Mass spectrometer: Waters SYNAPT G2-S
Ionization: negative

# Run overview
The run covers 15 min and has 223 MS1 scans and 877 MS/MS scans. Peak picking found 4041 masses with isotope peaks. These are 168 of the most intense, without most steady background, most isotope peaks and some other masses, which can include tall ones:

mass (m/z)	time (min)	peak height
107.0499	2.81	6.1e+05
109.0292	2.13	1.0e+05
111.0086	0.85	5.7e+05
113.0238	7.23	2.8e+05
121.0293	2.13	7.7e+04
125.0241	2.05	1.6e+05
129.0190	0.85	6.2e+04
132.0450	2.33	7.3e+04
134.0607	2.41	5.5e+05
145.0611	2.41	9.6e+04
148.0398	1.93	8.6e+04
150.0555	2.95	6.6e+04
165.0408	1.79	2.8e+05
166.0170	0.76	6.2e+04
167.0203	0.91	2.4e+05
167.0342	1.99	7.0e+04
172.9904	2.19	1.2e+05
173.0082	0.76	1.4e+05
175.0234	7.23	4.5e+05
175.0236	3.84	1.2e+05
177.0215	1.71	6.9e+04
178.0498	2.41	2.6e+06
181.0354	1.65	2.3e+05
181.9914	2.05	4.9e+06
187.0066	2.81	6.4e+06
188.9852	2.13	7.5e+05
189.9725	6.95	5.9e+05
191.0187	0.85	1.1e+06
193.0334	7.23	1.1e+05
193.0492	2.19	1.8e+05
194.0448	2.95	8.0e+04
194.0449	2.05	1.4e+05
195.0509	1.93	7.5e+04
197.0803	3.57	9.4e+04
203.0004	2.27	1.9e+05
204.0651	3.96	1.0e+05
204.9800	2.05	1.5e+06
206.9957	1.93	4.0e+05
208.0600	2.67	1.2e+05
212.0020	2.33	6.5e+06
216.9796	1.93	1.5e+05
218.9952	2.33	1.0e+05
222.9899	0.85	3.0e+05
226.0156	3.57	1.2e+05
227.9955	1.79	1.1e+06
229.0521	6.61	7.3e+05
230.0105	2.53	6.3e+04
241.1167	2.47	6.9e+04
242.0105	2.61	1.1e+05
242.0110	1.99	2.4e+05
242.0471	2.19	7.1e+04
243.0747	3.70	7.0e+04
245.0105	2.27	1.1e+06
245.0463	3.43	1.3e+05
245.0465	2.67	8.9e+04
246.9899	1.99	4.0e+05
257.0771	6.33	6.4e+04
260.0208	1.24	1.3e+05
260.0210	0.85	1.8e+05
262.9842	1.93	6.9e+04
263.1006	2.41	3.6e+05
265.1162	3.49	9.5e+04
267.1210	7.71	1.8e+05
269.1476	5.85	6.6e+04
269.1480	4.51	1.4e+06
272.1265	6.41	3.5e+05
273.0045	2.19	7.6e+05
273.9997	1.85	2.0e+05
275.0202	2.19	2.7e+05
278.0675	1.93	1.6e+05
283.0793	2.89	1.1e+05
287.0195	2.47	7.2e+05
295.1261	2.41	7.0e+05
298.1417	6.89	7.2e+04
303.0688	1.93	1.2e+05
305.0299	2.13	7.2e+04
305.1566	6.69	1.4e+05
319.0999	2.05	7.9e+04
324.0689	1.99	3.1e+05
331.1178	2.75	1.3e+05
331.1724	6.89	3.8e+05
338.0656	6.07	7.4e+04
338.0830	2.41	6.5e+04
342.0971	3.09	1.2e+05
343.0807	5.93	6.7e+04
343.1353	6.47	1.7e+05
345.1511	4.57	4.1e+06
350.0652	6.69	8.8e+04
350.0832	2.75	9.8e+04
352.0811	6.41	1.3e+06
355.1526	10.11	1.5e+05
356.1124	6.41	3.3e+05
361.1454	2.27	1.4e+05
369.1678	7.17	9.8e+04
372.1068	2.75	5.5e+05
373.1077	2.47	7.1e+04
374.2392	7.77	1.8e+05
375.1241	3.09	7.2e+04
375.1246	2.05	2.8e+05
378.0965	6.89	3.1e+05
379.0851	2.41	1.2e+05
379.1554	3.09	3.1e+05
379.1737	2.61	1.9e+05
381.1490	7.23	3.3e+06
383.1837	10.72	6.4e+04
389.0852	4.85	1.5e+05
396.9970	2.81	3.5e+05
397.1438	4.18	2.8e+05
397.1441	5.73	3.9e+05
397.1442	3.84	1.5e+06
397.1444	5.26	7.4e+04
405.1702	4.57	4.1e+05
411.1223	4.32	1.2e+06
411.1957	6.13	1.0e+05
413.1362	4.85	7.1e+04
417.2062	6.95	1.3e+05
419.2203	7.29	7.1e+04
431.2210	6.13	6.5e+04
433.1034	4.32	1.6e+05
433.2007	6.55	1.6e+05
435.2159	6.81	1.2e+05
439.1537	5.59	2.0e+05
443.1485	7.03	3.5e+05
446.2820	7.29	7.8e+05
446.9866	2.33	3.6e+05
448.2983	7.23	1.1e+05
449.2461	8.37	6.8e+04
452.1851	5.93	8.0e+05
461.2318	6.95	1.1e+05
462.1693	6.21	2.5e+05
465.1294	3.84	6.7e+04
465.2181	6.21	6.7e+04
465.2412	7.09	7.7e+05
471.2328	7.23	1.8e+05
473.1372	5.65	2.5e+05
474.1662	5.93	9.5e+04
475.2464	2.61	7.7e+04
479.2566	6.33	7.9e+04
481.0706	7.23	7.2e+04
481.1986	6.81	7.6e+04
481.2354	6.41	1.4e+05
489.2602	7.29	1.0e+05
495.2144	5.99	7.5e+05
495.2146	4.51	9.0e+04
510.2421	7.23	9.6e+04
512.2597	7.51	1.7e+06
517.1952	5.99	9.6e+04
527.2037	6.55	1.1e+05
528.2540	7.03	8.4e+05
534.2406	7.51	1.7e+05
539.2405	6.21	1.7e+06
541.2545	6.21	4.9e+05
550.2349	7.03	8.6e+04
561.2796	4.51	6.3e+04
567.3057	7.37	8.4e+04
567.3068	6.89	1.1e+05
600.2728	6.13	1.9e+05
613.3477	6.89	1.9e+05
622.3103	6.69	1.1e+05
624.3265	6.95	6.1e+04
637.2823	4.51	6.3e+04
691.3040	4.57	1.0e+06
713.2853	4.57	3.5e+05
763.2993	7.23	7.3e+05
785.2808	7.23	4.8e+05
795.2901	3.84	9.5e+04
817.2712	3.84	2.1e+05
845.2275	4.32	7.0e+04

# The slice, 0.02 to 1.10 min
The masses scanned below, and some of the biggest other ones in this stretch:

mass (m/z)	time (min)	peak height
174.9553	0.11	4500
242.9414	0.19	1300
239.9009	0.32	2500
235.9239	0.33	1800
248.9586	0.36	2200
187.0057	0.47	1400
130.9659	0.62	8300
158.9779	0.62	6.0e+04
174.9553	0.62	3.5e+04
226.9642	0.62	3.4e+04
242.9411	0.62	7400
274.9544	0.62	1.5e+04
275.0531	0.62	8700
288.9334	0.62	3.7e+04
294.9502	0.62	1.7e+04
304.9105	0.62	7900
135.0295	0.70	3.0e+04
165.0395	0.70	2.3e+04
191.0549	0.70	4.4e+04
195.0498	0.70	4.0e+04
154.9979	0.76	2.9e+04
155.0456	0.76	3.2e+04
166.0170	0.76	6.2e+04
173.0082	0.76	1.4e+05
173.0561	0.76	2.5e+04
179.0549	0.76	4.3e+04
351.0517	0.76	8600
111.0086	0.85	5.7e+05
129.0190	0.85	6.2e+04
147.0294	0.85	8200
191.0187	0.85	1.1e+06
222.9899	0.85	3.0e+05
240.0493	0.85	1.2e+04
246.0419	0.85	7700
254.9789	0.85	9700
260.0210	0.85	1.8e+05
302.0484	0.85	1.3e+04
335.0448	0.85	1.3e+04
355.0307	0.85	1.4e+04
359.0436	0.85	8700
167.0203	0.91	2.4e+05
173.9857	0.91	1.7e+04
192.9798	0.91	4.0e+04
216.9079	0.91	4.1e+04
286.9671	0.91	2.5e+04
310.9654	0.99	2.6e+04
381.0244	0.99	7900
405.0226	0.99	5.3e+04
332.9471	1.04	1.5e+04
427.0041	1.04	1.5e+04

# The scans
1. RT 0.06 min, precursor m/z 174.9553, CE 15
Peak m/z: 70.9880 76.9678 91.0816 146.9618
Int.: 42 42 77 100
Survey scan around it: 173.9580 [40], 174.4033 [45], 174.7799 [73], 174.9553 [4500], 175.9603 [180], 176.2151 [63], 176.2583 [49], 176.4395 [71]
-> Likely inorganic or metal-containing ion. A better scan would help confirm this. Estimated probability 0.78.

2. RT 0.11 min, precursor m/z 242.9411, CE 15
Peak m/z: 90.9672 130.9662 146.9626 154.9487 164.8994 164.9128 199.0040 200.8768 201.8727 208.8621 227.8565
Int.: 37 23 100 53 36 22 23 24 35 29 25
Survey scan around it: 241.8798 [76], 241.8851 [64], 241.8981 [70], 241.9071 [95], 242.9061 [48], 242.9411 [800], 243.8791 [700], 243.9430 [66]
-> Likely inorganic or metal-containing ion. A better scan would help confirm this. Estimated probability 0.78.

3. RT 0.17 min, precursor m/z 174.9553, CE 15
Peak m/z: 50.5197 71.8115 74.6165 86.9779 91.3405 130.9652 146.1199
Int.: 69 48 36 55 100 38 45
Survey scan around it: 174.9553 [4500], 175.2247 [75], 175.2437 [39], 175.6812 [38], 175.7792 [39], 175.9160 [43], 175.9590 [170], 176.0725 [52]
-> Likely inorganic or metal-containing ion. A better scan would help confirm this. Estimated probability 0.78.

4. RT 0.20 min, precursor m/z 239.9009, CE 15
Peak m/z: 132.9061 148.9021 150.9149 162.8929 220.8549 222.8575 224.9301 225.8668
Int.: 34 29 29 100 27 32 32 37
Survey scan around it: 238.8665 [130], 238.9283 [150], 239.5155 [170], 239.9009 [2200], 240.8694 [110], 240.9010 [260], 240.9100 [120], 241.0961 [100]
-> Likely inorganic or metal-containing ion. A better scan would help confirm this. Estimated probability 0.78.

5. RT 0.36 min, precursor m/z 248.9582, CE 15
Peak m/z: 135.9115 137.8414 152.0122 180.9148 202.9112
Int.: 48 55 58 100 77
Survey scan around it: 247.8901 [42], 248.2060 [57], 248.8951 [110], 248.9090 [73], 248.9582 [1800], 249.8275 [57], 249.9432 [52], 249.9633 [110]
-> Likely inorganic or metal-containing ion. A better scan would help confirm this. Estimated probability 0.78.

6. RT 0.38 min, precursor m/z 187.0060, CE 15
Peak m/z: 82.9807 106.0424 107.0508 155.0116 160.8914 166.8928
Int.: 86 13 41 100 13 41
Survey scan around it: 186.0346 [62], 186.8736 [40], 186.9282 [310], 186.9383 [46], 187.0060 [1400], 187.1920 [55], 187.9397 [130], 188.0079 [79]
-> Tentative composition C7H7O4S-. A better scan would help confirm this. Much of the strong signal is not assigned to this ion.

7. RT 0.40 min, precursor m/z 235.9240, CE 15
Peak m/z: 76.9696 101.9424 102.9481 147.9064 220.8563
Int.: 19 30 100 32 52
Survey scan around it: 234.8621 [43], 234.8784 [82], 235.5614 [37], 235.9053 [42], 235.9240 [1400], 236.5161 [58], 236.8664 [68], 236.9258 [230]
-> Likely inorganic or metal-containing ion. Estimated probability 0.80.

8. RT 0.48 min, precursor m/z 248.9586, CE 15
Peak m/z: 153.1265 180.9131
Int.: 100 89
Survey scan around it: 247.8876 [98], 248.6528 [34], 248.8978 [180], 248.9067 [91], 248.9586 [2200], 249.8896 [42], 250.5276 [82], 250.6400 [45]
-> Likely inorganic or metal-containing ion. A better scan would help confirm this. Estimated probability 0.78.

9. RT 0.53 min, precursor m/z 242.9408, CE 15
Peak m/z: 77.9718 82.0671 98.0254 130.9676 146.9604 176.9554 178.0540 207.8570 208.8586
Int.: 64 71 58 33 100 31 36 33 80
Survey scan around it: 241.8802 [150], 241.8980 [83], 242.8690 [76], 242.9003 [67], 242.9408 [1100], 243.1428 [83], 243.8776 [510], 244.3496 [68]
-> Likely inorganic or metal-containing ion. A better scan would help confirm this. Estimated probability 0.78.

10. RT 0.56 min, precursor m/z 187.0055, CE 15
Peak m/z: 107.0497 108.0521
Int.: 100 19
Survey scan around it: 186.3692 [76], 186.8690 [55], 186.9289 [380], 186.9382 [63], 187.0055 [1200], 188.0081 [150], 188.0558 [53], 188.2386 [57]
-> Ion C7H7O4S-, likely [M-H]- of C7H8O4S; structure open. A better scan would help confirm this. Estimated probability 0.89.
Ranked candidates for C7H8O4S [M-H]-: p-Cresol sulfate, Cc1ccc(OS(=O)(=O)O)cc1: 11%; o-cresol sulfate, Cc1ccccc1OS(=O)(=O)O: 6%; something else: 83%
Annotated peaks: 107.0497 C7H7O- (loss of SO3)

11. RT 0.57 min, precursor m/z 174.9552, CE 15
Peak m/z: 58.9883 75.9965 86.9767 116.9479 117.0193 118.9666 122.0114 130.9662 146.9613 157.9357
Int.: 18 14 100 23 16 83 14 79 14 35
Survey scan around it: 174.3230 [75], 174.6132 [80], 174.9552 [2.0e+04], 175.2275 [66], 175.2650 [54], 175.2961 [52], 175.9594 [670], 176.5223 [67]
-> Likely inorganic or metal-containing ion. Estimated probability 0.80.

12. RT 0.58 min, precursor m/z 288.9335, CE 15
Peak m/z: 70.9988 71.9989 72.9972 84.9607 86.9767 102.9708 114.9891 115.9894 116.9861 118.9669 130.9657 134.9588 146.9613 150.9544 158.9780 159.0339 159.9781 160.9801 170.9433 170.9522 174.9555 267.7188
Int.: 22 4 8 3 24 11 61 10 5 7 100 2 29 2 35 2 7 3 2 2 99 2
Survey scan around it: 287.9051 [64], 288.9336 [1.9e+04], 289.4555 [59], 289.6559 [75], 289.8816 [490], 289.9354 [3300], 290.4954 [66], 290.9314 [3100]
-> Likely inorganic or metal-containing ion. Estimated probability 0.80.

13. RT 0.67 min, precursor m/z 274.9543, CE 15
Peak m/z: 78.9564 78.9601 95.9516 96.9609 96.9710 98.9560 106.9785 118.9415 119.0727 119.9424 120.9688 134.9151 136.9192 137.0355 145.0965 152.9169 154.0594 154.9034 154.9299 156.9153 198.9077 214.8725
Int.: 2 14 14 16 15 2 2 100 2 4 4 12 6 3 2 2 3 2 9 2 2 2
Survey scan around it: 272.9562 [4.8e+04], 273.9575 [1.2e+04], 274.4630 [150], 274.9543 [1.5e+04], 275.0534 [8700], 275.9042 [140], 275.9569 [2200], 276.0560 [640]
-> Likely inorganic or metal-containing ion. Estimated probability 0.80.

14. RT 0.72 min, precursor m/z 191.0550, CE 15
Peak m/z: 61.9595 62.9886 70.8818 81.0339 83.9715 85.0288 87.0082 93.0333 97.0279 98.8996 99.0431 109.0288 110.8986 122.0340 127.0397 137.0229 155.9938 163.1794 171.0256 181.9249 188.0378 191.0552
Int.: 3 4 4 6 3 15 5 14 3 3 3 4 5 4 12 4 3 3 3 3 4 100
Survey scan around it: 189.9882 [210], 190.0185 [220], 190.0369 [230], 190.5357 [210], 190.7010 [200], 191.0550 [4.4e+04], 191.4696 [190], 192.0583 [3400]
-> [M-H]- of C7H12O6; best candidate, uncertain: Quinic acid, O=C(O)C1(O)CC(O)C(O)C(O)C1.

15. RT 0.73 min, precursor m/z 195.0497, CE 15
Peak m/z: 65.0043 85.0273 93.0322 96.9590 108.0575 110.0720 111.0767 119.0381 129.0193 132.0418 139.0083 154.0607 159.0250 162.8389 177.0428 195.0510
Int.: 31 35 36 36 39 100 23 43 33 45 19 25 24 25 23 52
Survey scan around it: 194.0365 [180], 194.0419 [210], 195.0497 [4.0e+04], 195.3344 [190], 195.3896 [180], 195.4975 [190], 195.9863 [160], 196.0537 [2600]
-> Tentative composition C6H11O7-. Much of the strong signal is not assigned to this ion.

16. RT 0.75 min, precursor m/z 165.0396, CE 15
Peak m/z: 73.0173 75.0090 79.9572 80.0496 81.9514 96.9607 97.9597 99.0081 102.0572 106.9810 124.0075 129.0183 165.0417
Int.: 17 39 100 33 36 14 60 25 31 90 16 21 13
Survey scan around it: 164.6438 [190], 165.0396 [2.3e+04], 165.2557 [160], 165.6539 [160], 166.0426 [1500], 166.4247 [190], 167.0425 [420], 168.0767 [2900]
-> Tentative composition C5H9O6-. Much of the strong signal is not assigned to this ion.

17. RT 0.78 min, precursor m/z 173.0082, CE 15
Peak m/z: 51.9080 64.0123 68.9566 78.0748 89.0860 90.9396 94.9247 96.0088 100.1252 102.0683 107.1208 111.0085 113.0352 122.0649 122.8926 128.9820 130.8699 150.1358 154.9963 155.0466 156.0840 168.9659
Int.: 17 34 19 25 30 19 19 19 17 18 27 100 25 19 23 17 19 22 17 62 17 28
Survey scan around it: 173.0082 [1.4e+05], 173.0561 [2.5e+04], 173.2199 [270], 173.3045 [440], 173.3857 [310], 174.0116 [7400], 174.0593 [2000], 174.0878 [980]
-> Tentative composition C6H5O6-. Much of the strong signal is not assigned to this ion.

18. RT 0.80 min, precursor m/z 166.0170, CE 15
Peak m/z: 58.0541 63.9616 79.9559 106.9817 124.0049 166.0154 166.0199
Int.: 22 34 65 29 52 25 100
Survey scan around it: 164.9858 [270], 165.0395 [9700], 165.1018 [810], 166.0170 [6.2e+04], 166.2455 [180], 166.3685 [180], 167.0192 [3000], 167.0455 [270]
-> Ion formula C4H8NO4S-; adduct and structure open. A better scan would help confirm this.

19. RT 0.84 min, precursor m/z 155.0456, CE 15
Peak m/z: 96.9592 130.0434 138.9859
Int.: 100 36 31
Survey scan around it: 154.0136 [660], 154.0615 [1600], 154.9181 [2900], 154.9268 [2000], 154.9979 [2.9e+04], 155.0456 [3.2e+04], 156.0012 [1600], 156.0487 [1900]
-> Tentative composition C6H7N2O3-. The spectrum may be mixed.

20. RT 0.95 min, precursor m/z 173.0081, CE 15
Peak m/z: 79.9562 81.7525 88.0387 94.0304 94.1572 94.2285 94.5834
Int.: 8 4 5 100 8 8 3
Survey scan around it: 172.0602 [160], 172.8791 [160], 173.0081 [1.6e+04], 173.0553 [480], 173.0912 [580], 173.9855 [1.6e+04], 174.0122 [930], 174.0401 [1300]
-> Tentative composition C6H5O6-. A better scan would help confirm this. Much of the strong signal is not assigned to this ion.

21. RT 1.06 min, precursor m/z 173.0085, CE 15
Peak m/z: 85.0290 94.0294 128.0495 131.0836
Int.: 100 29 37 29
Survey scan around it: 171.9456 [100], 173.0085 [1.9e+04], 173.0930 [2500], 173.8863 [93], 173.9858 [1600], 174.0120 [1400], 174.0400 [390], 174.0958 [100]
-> Ion C6H5O6-, likely [M-H]- of C6H6O6; structure open. Estimated probability 0.93.
Ranked candidates for C6H6O6 [M-H]-: Aconitic acid, O=C(O)C=C(CC(=O)O)C(=O)O: 43%; carboxyoxycarbonyl 2-methylprop-2-enoate, C=C(C)C(=O)OC(=O)OC(=O)O: 4%; something else: 53%
Annotated peaks: 85.0290 C4H5O2- (loss of C2O4)

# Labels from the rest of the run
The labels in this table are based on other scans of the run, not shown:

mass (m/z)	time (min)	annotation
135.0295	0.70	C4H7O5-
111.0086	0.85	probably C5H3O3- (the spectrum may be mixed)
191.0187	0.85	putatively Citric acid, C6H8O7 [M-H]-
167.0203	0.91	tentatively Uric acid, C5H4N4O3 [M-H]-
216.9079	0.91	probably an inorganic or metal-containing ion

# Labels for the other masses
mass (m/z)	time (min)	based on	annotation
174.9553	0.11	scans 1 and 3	probably an inorganic or metal-containing ion
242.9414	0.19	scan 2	probably an inorganic or metal-containing ion
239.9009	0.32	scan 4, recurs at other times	probably an inorganic or metal-containing ion (perhaps background, or a peak's tail)
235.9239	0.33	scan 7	probably an inorganic or metal-containing ion
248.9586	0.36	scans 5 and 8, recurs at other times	probably an inorganic or metal-containing ion (perhaps background, or a peak's tail)
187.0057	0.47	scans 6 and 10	probably C7H8O4S [M-H]-
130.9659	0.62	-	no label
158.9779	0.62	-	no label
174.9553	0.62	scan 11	probably an inorganic or metal-containing ion
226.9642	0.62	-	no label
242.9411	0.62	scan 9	probably an inorganic or metal-containing ion
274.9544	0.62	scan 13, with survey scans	probably an isotope peak of 272.9562
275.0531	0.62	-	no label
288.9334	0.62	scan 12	probably an inorganic or metal-containing ion
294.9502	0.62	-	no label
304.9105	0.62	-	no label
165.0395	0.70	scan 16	tentatively C5H9O6- (the spectrum may be mixed)
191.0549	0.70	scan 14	tentatively Quinic acid, C7H12O6 [M-H]-
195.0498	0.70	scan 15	tentatively C6H11O7- (the spectrum may be mixed)
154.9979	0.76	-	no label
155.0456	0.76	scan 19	tentatively C6H7N2O3- (the spectrum may be mixed)
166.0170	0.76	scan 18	probably C4H8NO4S-
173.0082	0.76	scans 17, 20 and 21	probably C6H6O6 [M-H]-
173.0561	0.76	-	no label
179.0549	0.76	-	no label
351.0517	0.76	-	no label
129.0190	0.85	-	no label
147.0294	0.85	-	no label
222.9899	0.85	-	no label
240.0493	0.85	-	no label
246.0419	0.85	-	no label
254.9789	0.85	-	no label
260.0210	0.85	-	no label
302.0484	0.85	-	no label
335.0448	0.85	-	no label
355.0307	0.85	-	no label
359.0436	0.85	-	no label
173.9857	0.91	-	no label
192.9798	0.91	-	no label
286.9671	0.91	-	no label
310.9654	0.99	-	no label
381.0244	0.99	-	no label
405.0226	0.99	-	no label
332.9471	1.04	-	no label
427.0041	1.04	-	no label